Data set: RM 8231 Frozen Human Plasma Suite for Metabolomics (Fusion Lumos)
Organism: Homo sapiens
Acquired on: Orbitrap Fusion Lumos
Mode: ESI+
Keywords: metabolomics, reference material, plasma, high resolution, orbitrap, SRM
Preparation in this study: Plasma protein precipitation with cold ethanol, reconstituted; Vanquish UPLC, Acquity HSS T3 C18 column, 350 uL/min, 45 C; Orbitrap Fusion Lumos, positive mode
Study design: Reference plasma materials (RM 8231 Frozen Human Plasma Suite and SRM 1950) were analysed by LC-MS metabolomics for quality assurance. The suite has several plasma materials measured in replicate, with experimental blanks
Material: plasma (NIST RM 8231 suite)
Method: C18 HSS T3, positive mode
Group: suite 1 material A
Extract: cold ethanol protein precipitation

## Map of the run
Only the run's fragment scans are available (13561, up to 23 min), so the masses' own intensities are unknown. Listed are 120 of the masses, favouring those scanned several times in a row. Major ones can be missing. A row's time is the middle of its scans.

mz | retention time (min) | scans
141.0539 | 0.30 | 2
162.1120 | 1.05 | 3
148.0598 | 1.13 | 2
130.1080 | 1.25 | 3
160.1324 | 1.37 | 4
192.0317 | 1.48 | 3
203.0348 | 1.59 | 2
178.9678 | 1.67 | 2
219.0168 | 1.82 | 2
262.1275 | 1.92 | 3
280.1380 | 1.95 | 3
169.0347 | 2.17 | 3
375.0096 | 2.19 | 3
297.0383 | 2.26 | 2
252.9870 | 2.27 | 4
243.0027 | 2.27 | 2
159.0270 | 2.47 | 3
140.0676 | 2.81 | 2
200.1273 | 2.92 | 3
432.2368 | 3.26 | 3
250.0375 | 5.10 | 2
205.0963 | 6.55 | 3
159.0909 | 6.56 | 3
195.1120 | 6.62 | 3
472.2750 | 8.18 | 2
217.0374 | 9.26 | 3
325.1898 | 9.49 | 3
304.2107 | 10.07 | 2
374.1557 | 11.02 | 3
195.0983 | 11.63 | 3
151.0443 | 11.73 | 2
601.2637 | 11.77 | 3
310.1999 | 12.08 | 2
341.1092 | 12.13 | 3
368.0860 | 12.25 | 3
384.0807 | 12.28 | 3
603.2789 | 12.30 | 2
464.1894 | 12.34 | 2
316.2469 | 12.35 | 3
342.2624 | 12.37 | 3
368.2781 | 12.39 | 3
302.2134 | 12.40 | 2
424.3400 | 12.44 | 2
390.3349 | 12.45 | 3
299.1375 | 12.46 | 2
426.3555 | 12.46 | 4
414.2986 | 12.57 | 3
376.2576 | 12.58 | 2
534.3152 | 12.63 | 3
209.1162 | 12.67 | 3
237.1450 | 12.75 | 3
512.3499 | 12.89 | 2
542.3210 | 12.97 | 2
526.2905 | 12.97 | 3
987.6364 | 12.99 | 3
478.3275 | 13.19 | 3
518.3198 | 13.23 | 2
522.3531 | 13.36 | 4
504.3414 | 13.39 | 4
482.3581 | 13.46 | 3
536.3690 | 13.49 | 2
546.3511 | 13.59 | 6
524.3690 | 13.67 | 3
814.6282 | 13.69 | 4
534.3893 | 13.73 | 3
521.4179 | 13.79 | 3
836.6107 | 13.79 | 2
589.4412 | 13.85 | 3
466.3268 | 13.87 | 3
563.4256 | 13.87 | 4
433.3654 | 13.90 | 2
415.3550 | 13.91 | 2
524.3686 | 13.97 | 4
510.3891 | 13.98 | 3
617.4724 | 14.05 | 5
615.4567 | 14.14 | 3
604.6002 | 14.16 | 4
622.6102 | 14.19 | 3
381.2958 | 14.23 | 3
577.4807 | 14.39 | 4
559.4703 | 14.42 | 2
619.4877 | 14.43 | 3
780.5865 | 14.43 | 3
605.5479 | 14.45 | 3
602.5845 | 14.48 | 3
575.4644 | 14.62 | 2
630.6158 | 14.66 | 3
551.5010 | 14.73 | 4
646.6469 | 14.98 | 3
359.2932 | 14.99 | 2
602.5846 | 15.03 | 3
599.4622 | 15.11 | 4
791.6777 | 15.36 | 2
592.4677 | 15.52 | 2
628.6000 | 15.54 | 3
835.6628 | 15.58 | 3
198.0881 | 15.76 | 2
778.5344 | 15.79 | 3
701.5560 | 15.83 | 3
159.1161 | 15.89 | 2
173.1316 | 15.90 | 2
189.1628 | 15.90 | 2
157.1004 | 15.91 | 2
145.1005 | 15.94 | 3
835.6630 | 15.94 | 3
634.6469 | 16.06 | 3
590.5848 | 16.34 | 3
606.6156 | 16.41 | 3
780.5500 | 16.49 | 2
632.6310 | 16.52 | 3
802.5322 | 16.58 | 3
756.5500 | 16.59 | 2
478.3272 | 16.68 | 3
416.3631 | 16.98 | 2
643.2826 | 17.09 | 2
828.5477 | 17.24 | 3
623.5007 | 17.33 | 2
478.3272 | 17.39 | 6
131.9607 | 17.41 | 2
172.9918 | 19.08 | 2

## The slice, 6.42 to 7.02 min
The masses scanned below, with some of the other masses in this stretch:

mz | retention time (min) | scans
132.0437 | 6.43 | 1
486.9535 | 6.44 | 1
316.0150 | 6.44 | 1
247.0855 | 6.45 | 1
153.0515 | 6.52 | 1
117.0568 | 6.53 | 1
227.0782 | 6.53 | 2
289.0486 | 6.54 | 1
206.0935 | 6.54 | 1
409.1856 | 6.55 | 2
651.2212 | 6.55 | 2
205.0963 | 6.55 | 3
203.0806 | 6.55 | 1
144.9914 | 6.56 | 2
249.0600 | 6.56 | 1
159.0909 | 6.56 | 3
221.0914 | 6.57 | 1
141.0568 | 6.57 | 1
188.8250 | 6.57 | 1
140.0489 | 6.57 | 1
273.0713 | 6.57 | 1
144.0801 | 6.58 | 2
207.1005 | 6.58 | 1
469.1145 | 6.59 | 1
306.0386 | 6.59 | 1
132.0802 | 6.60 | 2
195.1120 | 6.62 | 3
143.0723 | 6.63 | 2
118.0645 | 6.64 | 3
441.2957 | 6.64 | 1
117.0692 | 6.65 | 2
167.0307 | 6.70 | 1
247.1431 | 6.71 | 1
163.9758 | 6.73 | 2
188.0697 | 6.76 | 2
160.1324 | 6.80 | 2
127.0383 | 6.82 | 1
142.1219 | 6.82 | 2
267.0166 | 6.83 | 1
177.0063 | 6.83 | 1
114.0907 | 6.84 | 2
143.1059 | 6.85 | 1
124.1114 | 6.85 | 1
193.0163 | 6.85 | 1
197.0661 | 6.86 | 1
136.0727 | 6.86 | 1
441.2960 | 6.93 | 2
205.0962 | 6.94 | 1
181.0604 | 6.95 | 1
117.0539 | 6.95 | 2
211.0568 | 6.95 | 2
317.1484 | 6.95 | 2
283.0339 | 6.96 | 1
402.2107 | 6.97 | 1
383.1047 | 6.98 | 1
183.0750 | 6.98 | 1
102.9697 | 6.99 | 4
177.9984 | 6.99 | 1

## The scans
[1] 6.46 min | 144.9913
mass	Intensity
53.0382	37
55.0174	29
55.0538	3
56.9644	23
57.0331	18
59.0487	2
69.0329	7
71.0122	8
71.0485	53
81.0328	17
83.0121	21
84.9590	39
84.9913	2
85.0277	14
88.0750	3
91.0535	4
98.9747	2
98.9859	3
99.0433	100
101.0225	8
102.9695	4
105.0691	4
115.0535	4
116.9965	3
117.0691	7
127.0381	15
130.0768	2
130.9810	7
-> Small ions: 83.0121 C4H3O2+, 71.0122 C3H3O2+. No confident formula. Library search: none.

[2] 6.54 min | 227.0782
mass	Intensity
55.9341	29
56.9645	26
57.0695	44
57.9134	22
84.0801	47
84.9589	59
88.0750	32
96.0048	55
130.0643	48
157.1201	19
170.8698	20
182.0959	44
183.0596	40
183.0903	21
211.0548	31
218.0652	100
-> Ion formula C11H12N2NaO2+; adduct and structure open. Much of the strong signal is not assigned to this ion.

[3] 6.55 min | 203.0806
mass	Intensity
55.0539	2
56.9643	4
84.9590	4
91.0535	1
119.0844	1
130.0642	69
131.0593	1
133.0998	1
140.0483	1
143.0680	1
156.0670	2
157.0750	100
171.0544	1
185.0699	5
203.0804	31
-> Ion formula C11H11N2O2+; adduct and structure open.

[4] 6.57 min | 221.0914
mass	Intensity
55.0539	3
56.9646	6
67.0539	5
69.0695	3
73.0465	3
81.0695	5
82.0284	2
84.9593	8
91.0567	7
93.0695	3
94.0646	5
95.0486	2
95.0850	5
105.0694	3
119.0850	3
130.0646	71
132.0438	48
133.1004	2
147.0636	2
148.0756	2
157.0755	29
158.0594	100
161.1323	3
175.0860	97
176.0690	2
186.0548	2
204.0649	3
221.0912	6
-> Likely formula C11H12N2O3 ([M+H]+, ion C11H13N2O3+).
Structure candidates for C11H12N2O3 [M+H]+, most likely first: Oxindolylalanine, NC(CC1C(=O)Nc2ccccc21)C(=O)O (0.36) | O=C(O)C1CC2c3ccccc3NOC2N1 (0.07) | O=C(O)C1CC2(O)c3ccccc3NC2N1 (0.04) | O=C(O)C1NC2Nc3ccccc3C2C1O (0.04) | something else (0.49)

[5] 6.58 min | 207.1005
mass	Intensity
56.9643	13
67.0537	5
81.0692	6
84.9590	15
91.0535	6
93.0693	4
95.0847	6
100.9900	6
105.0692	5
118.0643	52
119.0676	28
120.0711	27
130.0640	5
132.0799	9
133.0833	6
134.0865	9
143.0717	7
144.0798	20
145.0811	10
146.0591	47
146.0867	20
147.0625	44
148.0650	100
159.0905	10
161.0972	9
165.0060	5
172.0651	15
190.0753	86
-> Tentative composition C12H15O3+. This ion alone may not settle the call. Much of the strong signal is not assigned to this ion.

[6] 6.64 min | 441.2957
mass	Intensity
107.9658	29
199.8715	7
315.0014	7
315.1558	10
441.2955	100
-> Tentative composition C26H42NaO4+.

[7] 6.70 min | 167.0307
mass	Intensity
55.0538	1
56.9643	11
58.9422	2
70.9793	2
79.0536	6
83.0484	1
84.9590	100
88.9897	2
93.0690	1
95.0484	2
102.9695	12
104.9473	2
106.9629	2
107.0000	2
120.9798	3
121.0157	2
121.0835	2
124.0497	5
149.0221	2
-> Tentative composition C6H8NaO4+. Much of the strong signal is not assigned to this ion.

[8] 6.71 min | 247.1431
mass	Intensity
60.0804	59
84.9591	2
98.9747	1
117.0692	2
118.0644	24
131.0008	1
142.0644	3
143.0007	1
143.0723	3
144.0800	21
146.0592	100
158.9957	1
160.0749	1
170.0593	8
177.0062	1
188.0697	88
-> Putatively Hypaphorine (C14H18N2O2, [M+H]+): C[N+](C)(C)C(Cc1c[nH]c2ccccc12)C(=O)[O-] Stereochemistry is not determined. (Organic acids and derivatives / Carboxylic acids and derivatives)

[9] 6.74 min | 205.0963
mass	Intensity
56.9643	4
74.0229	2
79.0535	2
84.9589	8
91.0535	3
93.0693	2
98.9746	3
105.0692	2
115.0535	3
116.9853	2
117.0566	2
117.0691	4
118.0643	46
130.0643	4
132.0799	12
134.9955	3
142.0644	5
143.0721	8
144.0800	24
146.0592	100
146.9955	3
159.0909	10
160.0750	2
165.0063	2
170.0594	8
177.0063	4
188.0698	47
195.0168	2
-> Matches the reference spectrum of Tryptophan. Formula C11H12N2O2, ion [M+H]+, structure c1(CC(N)C(=O)O)c[nH]c2ccccc12. A positional isomer or stereoisomer could give the same spectrum. Class: Organoheterocyclic compounds > Indoles and derivatives.

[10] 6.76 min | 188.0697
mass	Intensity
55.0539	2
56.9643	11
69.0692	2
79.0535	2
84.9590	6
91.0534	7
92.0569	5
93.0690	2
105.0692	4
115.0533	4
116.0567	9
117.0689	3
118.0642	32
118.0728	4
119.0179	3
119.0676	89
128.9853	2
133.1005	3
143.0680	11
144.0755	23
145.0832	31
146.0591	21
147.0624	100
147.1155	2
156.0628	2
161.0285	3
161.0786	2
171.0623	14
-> Losses from the precursor: C2H2O to 146.0591. Ion formula C11H10NO2+; adduct and structure open. Much of the strong signal is not assigned to this ion.

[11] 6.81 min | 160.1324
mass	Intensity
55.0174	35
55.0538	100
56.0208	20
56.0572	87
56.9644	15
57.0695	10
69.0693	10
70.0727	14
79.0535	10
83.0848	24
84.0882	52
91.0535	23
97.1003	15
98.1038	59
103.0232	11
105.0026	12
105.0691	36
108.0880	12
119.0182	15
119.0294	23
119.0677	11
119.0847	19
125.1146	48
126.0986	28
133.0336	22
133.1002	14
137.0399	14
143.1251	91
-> Losses from the precursor: C3H9NO2 to 69.0693. Ion formula C8H18NO2+; adduct and structure open. Much of the strong signal is not assigned to this ion.

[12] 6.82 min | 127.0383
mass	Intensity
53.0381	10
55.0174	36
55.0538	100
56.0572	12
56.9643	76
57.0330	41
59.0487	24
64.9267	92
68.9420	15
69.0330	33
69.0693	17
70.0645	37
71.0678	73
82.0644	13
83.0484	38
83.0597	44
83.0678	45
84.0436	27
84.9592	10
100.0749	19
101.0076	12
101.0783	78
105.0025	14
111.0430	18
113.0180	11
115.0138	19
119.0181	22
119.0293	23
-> Losses from the precursor: CO2 to 83.0484. Small ions: 83.0484 C5H7O+, 69.0330 C4H5O+, 57.0330 C3H5O+, 55.0538 C4H7+, 55.0174 C3H3O+. No confident formula. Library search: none.

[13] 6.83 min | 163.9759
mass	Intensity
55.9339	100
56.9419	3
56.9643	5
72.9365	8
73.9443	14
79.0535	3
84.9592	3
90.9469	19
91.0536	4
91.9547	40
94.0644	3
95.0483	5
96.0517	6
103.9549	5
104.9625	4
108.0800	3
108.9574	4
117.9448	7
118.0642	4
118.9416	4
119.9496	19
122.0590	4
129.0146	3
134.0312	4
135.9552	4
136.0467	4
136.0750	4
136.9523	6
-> Reads as inorganic or metal-containing ion.

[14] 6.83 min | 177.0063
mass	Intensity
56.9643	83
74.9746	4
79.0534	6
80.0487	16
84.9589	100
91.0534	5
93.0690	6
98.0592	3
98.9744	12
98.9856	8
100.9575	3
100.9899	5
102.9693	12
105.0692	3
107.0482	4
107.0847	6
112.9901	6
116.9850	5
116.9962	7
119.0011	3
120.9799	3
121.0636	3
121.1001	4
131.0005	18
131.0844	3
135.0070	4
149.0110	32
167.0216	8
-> Reads as calcium adduct ion (CaC4H9O5+).

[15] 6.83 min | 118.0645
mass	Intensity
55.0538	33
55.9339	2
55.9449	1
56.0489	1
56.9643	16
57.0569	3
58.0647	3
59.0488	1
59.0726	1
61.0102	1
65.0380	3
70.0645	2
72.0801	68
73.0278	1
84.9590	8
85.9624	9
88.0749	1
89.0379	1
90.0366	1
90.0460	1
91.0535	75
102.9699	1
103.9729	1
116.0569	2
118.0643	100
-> Losses from the precursor: HCN to 91.0535. Tentative composition C8H8N+.

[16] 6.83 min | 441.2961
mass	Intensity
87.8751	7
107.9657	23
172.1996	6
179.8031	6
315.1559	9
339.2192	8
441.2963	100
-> Tentative composition C26H42NaO4+.

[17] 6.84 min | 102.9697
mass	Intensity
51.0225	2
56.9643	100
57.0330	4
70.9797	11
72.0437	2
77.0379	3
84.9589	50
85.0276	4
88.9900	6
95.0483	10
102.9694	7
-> Reads as calcium adduct ion (CaCH3O3+).

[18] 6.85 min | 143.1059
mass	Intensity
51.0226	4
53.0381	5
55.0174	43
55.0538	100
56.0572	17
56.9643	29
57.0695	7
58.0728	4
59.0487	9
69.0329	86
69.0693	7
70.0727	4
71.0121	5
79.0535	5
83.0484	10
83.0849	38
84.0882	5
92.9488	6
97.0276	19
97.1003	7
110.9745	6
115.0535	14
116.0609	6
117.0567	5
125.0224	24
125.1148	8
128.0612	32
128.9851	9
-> Losses from the precursor: C2H4O2 to 83.0849. Likely formula C8H14O2 ([M+H]+, ion C8H15O2+).

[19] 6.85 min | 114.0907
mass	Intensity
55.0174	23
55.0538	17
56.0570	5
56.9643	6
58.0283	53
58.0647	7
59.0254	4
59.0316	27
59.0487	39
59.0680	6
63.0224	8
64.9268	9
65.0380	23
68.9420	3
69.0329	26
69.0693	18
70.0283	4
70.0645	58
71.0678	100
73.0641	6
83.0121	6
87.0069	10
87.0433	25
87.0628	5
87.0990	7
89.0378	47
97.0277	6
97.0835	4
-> Losses from the precursor: CH3NO to 69.0693, C2H7N to 69.0329, C4H8 to 58.0283, C3H9N to 55.0174. Likely formula C6H11NO ([M+H]+, ion C6H12NO+).

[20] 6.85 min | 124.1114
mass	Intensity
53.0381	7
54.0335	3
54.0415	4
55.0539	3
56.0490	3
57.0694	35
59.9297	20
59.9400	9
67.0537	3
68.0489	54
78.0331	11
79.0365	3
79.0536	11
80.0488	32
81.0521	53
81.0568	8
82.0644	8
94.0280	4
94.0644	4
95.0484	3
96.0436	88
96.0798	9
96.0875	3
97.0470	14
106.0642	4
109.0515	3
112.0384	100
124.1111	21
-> Losses from the precursor: C2H7N to 79.0536, C4H8 to 68.0489. Tentative composition C8H14N+. Possibly formed in the source.

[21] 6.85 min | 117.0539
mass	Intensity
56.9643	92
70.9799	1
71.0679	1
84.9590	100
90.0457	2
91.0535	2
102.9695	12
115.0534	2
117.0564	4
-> Tentative composition C5H9O3+. The call may need more than this one scan. Much of the strong signal is not assigned to this ion.

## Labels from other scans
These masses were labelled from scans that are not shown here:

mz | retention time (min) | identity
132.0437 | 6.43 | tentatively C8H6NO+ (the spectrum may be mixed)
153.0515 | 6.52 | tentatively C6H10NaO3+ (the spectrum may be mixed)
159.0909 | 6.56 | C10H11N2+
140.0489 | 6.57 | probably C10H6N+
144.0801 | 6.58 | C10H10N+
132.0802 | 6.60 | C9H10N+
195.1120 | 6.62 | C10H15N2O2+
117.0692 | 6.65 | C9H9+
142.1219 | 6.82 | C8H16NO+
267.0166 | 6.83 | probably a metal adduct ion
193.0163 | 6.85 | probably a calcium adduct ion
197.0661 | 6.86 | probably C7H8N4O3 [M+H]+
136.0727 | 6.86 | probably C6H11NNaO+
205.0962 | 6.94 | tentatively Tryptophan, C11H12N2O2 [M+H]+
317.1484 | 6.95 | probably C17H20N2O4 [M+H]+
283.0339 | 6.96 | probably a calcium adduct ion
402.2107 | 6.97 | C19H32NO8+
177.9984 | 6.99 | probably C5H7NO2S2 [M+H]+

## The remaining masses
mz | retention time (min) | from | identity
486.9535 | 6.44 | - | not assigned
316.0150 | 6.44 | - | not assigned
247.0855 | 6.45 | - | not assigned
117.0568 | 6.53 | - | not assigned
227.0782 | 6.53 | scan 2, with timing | probably [M+Na]+ of the molecule that gives 205.0963 (putatively Tryptophan)
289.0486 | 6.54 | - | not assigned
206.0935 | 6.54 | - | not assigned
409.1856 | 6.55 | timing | probably [2M+H]+ of the molecule that gives 205.0963 (putatively Tryptophan)
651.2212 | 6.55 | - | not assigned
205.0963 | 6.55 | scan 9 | putatively Tryptophan, C11H12N2O2 [M+H]+
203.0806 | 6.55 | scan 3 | C11H11N2O2+
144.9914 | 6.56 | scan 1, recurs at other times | not assigned (perhaps background, or a peak's tail)
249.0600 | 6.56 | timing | probably [M+2Na-H]+ of the molecule that gives 205.0963 (putatively Tryptophan)
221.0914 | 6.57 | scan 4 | probably C11H12N2O3 [M+H]+
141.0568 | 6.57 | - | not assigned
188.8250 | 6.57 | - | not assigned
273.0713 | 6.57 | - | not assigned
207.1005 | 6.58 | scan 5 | tentatively C12H15O3+ (the spectrum may be mixed)
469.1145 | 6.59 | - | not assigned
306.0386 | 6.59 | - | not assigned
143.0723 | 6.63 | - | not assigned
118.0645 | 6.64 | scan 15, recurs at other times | tentatively C8H8N+ (perhaps background, or a peak's tail)
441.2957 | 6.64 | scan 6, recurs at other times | tentatively C26H42NaO4+ (perhaps background, or a peak's tail)
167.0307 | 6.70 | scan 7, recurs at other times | tentatively C6H8NaO4+ (the spectrum may be mixed) (perhaps background, or a peak's tail)
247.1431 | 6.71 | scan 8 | putatively Hypaphorine, C14H18N2O2 [M+H]+
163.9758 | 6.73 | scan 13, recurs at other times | probably an inorganic or metal-containing ion (perhaps background, or a peak's tail)
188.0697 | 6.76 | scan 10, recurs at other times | probably C11H10NO2+ (the spectrum may be mixed) (perhaps background, or a peak's tail)
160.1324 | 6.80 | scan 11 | probably C8H18NO2+ (the spectrum may be mixed)
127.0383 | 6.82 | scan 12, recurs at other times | not assigned (perhaps background, or a peak's tail)
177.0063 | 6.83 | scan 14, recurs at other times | probably a calcium adduct ion (perhaps background, or a peak's tail)
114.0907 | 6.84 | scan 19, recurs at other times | probably C6H11NO [M+H]+ (perhaps background, or a peak's tail)
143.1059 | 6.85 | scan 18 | probably C8H14O2 [M+H]+
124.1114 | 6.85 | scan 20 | tentatively C8H14N+
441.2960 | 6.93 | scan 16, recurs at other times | tentatively C26H42NaO4+ (perhaps background, or a peak's tail)
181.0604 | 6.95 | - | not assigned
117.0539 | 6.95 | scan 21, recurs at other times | tentatively C5H9O3+ (the spectrum may be mixed) (perhaps background, or a peak's tail)
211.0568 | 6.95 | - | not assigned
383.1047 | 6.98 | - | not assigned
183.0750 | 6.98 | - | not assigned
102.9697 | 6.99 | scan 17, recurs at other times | probably a calcium adduct ion (perhaps background, or a peak's tail)

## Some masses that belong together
- At 6.55 min, 4 masses probably come from one molecule, putatively Tryptophan (C11H12N2O2): 205.0963 [M+H]+, 227.0782 [M+Na]+, 249.0600 [M+2Na-H]+ and 409.1856 [2M+H]+.